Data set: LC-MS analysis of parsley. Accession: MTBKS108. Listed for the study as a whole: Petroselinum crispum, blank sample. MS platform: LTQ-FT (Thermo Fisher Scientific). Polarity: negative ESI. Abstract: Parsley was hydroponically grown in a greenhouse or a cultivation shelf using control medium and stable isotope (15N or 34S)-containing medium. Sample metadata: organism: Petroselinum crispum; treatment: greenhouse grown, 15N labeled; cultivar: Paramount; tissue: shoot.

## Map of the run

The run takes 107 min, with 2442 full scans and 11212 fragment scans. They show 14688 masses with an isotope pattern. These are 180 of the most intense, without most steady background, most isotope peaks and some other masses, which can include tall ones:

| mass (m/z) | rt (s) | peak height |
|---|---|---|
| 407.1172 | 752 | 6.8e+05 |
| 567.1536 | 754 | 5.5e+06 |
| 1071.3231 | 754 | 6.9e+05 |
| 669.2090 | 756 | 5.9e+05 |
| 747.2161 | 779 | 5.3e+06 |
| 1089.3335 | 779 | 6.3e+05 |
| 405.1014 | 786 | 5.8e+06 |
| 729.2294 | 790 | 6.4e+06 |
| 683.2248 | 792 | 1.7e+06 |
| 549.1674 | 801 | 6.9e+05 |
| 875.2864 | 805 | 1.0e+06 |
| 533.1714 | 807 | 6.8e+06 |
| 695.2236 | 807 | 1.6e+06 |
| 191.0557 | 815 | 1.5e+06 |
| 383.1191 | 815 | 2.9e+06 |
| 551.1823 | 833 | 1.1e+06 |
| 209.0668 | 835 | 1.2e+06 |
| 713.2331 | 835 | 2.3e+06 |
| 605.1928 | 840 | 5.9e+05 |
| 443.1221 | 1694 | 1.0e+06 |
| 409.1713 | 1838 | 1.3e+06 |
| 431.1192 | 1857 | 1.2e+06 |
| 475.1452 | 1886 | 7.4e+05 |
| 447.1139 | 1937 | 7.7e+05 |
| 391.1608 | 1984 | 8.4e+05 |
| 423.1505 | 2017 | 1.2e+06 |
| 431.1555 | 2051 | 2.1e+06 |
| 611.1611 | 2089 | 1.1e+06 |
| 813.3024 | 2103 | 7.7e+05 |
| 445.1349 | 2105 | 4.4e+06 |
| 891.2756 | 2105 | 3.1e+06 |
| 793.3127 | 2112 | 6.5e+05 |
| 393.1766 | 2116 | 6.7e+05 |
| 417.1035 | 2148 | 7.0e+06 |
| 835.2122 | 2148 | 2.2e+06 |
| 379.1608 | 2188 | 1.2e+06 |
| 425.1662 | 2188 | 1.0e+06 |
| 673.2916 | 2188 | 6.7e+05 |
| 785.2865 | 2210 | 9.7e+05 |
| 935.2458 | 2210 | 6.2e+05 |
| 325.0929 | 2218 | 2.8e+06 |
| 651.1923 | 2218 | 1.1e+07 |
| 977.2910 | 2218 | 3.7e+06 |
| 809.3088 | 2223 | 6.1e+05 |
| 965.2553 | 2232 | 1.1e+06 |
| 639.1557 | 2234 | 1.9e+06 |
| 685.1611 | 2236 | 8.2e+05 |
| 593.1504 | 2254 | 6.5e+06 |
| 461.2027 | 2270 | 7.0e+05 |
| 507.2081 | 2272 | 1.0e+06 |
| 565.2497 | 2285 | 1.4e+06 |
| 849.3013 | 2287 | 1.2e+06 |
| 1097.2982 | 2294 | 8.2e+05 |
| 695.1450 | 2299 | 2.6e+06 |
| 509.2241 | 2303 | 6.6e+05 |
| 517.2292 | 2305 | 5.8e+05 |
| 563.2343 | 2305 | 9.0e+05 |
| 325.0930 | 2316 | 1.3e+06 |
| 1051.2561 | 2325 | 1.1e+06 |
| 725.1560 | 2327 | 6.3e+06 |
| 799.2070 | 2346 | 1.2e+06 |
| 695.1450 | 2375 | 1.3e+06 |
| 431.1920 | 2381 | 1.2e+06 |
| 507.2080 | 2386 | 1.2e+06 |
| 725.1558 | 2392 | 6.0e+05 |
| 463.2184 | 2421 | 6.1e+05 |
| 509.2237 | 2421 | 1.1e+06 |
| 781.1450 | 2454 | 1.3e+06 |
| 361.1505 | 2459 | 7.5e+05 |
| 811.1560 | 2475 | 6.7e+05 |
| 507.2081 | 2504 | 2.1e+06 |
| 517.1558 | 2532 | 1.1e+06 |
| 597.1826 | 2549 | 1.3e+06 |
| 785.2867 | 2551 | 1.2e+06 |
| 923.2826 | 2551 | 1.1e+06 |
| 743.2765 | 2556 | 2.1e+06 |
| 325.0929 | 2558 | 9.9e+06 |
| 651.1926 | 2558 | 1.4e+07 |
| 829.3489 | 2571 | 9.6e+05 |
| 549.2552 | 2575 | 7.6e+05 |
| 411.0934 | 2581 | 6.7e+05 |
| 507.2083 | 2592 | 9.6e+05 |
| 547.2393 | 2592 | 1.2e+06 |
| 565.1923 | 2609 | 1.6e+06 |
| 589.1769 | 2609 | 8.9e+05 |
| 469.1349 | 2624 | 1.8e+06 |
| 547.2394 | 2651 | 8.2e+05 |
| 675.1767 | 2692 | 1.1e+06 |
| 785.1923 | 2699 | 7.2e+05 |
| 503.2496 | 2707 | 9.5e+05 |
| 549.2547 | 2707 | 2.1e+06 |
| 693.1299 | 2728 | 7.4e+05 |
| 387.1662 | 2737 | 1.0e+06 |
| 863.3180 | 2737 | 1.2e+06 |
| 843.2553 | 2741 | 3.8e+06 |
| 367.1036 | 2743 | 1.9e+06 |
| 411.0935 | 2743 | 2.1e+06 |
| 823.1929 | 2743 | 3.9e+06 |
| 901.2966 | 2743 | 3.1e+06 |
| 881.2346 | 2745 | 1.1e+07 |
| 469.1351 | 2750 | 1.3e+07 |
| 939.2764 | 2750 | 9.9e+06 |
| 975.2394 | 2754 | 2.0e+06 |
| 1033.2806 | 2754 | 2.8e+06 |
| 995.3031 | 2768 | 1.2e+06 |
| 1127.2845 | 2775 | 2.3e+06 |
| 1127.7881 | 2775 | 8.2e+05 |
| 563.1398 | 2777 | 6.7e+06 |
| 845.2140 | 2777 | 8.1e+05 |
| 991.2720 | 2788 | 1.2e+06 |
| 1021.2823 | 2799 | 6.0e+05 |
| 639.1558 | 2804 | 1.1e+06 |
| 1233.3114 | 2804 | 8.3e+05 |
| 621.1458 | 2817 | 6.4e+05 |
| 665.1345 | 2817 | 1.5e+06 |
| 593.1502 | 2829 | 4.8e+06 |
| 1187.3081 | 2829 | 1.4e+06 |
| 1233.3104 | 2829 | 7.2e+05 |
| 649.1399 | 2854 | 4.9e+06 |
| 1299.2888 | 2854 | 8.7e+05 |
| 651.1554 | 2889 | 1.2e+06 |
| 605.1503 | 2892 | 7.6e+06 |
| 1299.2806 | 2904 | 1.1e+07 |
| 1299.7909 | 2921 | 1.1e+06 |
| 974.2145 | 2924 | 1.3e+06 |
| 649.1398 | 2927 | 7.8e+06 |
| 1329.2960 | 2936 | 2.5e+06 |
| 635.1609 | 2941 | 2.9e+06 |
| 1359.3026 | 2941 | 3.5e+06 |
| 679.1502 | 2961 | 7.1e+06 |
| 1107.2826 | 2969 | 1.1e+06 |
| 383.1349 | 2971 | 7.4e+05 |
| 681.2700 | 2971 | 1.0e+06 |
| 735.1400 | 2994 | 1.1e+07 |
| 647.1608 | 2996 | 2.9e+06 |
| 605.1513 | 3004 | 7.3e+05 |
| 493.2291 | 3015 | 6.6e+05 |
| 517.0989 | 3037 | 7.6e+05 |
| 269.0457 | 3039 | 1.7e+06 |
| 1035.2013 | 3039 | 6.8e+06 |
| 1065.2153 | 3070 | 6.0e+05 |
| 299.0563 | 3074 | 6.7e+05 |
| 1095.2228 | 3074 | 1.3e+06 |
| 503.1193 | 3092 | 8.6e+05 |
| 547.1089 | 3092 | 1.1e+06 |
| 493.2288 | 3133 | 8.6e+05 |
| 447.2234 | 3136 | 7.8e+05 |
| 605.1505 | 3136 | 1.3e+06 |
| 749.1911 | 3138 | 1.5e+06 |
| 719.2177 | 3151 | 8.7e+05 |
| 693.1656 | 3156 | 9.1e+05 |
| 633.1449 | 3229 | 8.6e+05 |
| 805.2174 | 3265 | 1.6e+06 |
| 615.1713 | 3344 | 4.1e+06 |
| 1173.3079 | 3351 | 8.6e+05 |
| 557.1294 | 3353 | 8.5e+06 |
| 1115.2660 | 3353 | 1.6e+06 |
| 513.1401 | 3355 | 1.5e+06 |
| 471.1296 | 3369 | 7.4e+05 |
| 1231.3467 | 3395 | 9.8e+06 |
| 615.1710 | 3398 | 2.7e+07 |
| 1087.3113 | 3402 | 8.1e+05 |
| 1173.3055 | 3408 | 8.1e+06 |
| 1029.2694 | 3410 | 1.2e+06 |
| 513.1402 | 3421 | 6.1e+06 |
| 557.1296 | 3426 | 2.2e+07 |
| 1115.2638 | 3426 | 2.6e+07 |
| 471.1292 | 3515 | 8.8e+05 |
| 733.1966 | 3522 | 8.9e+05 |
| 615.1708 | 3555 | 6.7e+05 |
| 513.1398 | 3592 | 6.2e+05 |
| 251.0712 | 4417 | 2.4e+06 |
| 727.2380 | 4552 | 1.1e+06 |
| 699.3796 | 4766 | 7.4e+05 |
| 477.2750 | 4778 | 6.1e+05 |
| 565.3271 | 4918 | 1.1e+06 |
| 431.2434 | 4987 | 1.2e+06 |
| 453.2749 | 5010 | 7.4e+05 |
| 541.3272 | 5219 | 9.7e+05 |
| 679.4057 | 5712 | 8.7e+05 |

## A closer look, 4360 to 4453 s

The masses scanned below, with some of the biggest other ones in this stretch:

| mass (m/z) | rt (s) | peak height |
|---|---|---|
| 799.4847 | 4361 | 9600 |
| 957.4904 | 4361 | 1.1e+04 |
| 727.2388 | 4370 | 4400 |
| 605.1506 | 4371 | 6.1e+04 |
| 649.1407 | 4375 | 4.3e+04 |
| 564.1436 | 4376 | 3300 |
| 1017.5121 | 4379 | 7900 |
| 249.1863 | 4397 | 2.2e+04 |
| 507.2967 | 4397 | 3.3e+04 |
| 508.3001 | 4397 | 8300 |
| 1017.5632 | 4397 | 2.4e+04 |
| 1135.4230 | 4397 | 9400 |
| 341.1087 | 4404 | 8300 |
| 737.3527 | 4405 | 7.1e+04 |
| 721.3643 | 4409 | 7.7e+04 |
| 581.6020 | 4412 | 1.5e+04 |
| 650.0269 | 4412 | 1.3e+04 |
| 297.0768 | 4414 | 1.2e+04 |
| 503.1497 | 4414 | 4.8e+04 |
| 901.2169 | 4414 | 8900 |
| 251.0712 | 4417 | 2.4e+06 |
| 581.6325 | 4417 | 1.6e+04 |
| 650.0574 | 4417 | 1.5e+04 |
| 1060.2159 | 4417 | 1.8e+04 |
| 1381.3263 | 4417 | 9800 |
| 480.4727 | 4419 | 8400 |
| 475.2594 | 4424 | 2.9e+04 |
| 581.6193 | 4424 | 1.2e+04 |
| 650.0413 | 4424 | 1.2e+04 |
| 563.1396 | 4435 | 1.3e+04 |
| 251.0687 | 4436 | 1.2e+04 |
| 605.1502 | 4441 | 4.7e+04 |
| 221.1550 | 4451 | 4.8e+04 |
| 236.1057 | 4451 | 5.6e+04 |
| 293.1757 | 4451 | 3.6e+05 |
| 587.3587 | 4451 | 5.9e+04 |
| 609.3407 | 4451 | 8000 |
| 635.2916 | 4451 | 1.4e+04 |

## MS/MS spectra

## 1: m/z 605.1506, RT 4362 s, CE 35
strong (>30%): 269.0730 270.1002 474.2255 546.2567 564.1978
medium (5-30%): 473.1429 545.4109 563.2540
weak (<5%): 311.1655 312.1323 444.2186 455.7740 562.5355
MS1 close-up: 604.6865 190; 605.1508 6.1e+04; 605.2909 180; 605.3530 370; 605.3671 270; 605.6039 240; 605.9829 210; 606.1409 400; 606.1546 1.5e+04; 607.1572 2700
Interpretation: Ion formula probably C28H29O15-. This scan alone may not settle the call. Some main peaks are unassigned, so the spectrum may be mixed.

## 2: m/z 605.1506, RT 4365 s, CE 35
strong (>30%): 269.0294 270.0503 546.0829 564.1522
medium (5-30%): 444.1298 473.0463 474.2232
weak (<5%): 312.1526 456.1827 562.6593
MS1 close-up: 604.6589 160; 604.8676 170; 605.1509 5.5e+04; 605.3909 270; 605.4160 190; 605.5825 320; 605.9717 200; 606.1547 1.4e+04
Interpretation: Ion formula probably C28H29O15-. This scan alone may not settle the call.

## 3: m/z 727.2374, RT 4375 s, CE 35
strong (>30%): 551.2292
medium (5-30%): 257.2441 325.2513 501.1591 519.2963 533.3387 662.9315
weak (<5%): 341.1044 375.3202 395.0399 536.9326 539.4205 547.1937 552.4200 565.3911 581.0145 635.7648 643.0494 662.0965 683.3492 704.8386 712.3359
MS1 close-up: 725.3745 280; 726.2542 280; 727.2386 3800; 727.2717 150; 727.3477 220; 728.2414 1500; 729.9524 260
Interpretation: Ranked ion formulas (unconfirmed): C33H44O16P- 0.80. If right, neutral C33H45O16P, [M-H]-. Under C33H44O16P-: peaks explained: 551.2292 C31H35O9-, 501.1591 C15H34O16P-. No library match.

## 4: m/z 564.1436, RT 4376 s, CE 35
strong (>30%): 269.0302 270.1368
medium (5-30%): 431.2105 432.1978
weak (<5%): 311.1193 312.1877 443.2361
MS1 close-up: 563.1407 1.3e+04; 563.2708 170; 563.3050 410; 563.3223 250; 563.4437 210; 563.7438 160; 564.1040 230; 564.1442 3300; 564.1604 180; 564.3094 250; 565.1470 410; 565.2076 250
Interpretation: Composition C26H27O14-; not identified further. What was isolated is the M+1 isotope of that ion. Confidence 0.90.

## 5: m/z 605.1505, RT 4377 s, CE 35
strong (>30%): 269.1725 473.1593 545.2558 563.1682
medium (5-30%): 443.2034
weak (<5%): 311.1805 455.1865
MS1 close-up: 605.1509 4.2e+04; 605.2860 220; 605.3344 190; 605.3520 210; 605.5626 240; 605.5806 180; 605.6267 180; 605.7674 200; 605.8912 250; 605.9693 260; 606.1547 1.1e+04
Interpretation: Ion formula probably C28H29O15-. This scan alone may not settle the call. Some main peaks are unassigned, so the spectrum may be mixed.

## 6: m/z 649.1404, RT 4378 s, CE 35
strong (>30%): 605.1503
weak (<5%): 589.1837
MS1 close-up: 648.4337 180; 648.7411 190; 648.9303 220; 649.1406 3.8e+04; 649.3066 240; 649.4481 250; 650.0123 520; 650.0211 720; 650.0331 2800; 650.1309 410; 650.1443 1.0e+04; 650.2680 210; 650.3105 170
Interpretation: Mass differences fit CO2 to 605.1503. Ranked ion formulas (unconfirmed): C29H29O17- 0.77. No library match.

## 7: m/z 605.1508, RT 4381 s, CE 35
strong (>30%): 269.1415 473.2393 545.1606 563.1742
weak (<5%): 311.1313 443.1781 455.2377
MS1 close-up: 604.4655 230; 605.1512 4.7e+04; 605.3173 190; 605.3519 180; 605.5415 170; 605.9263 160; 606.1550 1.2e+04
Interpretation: Ion formula probably C28H29O15-. This scan alone may not settle the call. Some main peaks are unassigned, so the spectrum may be mixed.

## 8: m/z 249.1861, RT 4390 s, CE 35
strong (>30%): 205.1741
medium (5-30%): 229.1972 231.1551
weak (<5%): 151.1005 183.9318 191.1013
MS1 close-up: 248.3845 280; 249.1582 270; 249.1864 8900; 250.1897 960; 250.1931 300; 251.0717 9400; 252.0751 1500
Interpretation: Composition C16H25O2-; not identified further. This scan alone may not settle the call. Some main peaks are unassigned, so the spectrum may be mixed.

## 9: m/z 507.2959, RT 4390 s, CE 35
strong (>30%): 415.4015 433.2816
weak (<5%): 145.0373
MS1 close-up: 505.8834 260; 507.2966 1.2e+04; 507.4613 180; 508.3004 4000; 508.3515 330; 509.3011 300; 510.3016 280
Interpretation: Ion formula probably C28H43O8-. This scan alone may not settle the call.

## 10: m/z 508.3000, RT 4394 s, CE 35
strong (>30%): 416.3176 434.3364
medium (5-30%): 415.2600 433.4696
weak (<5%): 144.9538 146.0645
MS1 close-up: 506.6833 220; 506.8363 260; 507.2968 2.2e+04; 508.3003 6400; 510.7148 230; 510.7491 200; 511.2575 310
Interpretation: Ion formula probably C28H43O8-. What was isolated is the M+1 isotope of that ion.

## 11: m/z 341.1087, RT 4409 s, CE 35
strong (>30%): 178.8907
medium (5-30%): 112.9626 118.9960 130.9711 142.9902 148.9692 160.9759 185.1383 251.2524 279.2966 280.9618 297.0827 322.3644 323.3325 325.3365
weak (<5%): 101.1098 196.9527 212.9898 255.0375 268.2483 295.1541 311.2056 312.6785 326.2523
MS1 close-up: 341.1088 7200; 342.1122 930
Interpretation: Ion formula probably C12H21O11-. Some main peaks are unassigned, so the spectrum may be mixed.

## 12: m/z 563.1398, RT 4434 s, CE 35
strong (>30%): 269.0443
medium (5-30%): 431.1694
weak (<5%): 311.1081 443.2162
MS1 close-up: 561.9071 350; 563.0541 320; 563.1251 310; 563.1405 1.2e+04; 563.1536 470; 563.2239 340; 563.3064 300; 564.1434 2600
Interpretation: Ion formula probably C26H27O14-. This scan alone may not settle the call.

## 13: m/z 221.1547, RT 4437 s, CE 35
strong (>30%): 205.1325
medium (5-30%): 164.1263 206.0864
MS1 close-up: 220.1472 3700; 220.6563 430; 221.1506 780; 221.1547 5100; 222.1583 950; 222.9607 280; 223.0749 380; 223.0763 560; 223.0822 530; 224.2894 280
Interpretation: Ion formula probably C14H21O2-. This scan alone may not settle the call. Some main peaks are unassigned, so the spectrum may be mixed.

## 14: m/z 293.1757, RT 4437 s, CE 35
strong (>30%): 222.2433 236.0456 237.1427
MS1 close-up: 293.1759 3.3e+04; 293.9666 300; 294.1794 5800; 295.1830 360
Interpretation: Ion formula probably C17H25O4-. Some main peaks are unassigned, so the spectrum may be mixed.

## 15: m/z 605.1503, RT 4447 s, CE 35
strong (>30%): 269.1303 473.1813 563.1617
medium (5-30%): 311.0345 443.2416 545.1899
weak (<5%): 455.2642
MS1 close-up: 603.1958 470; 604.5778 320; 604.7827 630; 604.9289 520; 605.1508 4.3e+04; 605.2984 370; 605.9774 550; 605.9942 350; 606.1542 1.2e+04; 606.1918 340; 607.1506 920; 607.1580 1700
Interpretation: Ion formula probably C28H29O15-. This scan alone may not settle the call. Some main peaks are unassigned, so the spectrum may be mixed.

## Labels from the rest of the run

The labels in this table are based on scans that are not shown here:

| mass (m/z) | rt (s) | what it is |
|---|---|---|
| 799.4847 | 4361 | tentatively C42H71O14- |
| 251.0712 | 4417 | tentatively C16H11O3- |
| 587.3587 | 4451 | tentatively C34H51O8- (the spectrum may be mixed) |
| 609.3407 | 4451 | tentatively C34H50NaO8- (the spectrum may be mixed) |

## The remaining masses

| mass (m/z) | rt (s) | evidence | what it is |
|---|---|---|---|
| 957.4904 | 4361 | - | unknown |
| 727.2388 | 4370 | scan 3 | unknown |
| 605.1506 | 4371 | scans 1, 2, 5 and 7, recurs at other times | tentatively C28H29O15- (the spectrum may be mixed) (perhaps background, or a peak's tail) |
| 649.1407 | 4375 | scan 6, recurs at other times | unknown (perhaps background, or a peak's tail) |
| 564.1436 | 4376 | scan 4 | perhaps an isotope peak of C26H27O14- |
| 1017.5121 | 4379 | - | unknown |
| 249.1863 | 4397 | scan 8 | probably C16H25O2- (the spectrum may be mixed) |
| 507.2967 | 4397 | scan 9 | tentatively C28H43O8- |
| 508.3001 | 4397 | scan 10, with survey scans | probably an isotope peak of 507.2967 |
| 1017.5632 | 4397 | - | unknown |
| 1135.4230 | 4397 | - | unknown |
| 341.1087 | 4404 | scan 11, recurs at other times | tentatively C12H21O11- (the spectrum may be mixed) (perhaps background, or a peak's tail) |
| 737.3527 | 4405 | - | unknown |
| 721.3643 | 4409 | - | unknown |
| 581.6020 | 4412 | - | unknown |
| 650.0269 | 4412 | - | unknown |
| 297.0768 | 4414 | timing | probably [M+HCOO]- of the molecule that gives 251.0712 (tentatively C16H12O3) |
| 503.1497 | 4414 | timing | probably [2M-H]- of the molecule that gives 251.0712 (tentatively C16H12O3) |
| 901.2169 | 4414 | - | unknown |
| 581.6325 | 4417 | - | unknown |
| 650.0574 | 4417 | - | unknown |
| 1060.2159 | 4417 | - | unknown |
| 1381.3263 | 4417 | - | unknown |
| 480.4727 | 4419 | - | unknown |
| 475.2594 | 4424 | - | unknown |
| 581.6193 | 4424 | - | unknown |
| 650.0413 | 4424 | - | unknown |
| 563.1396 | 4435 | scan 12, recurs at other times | tentatively C26H27O14- (perhaps background, or a peak's tail) |
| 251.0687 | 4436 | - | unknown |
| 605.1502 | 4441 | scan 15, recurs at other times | tentatively C28H29O15- (the spectrum may be mixed) (perhaps background, or a peak's tail) |
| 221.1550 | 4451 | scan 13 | tentatively C14H21O2- (the spectrum may be mixed) |
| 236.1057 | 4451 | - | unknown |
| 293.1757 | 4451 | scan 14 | tentatively C17H25O4- (the spectrum may be mixed) |
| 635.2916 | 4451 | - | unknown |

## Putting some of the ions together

- At 4417 s, 3 masses probably come from one molecule, C16H12O3: 251.0712 [M-H]-, 297.0768 [M+HCOO]- and 503.1497 [2M-H]-.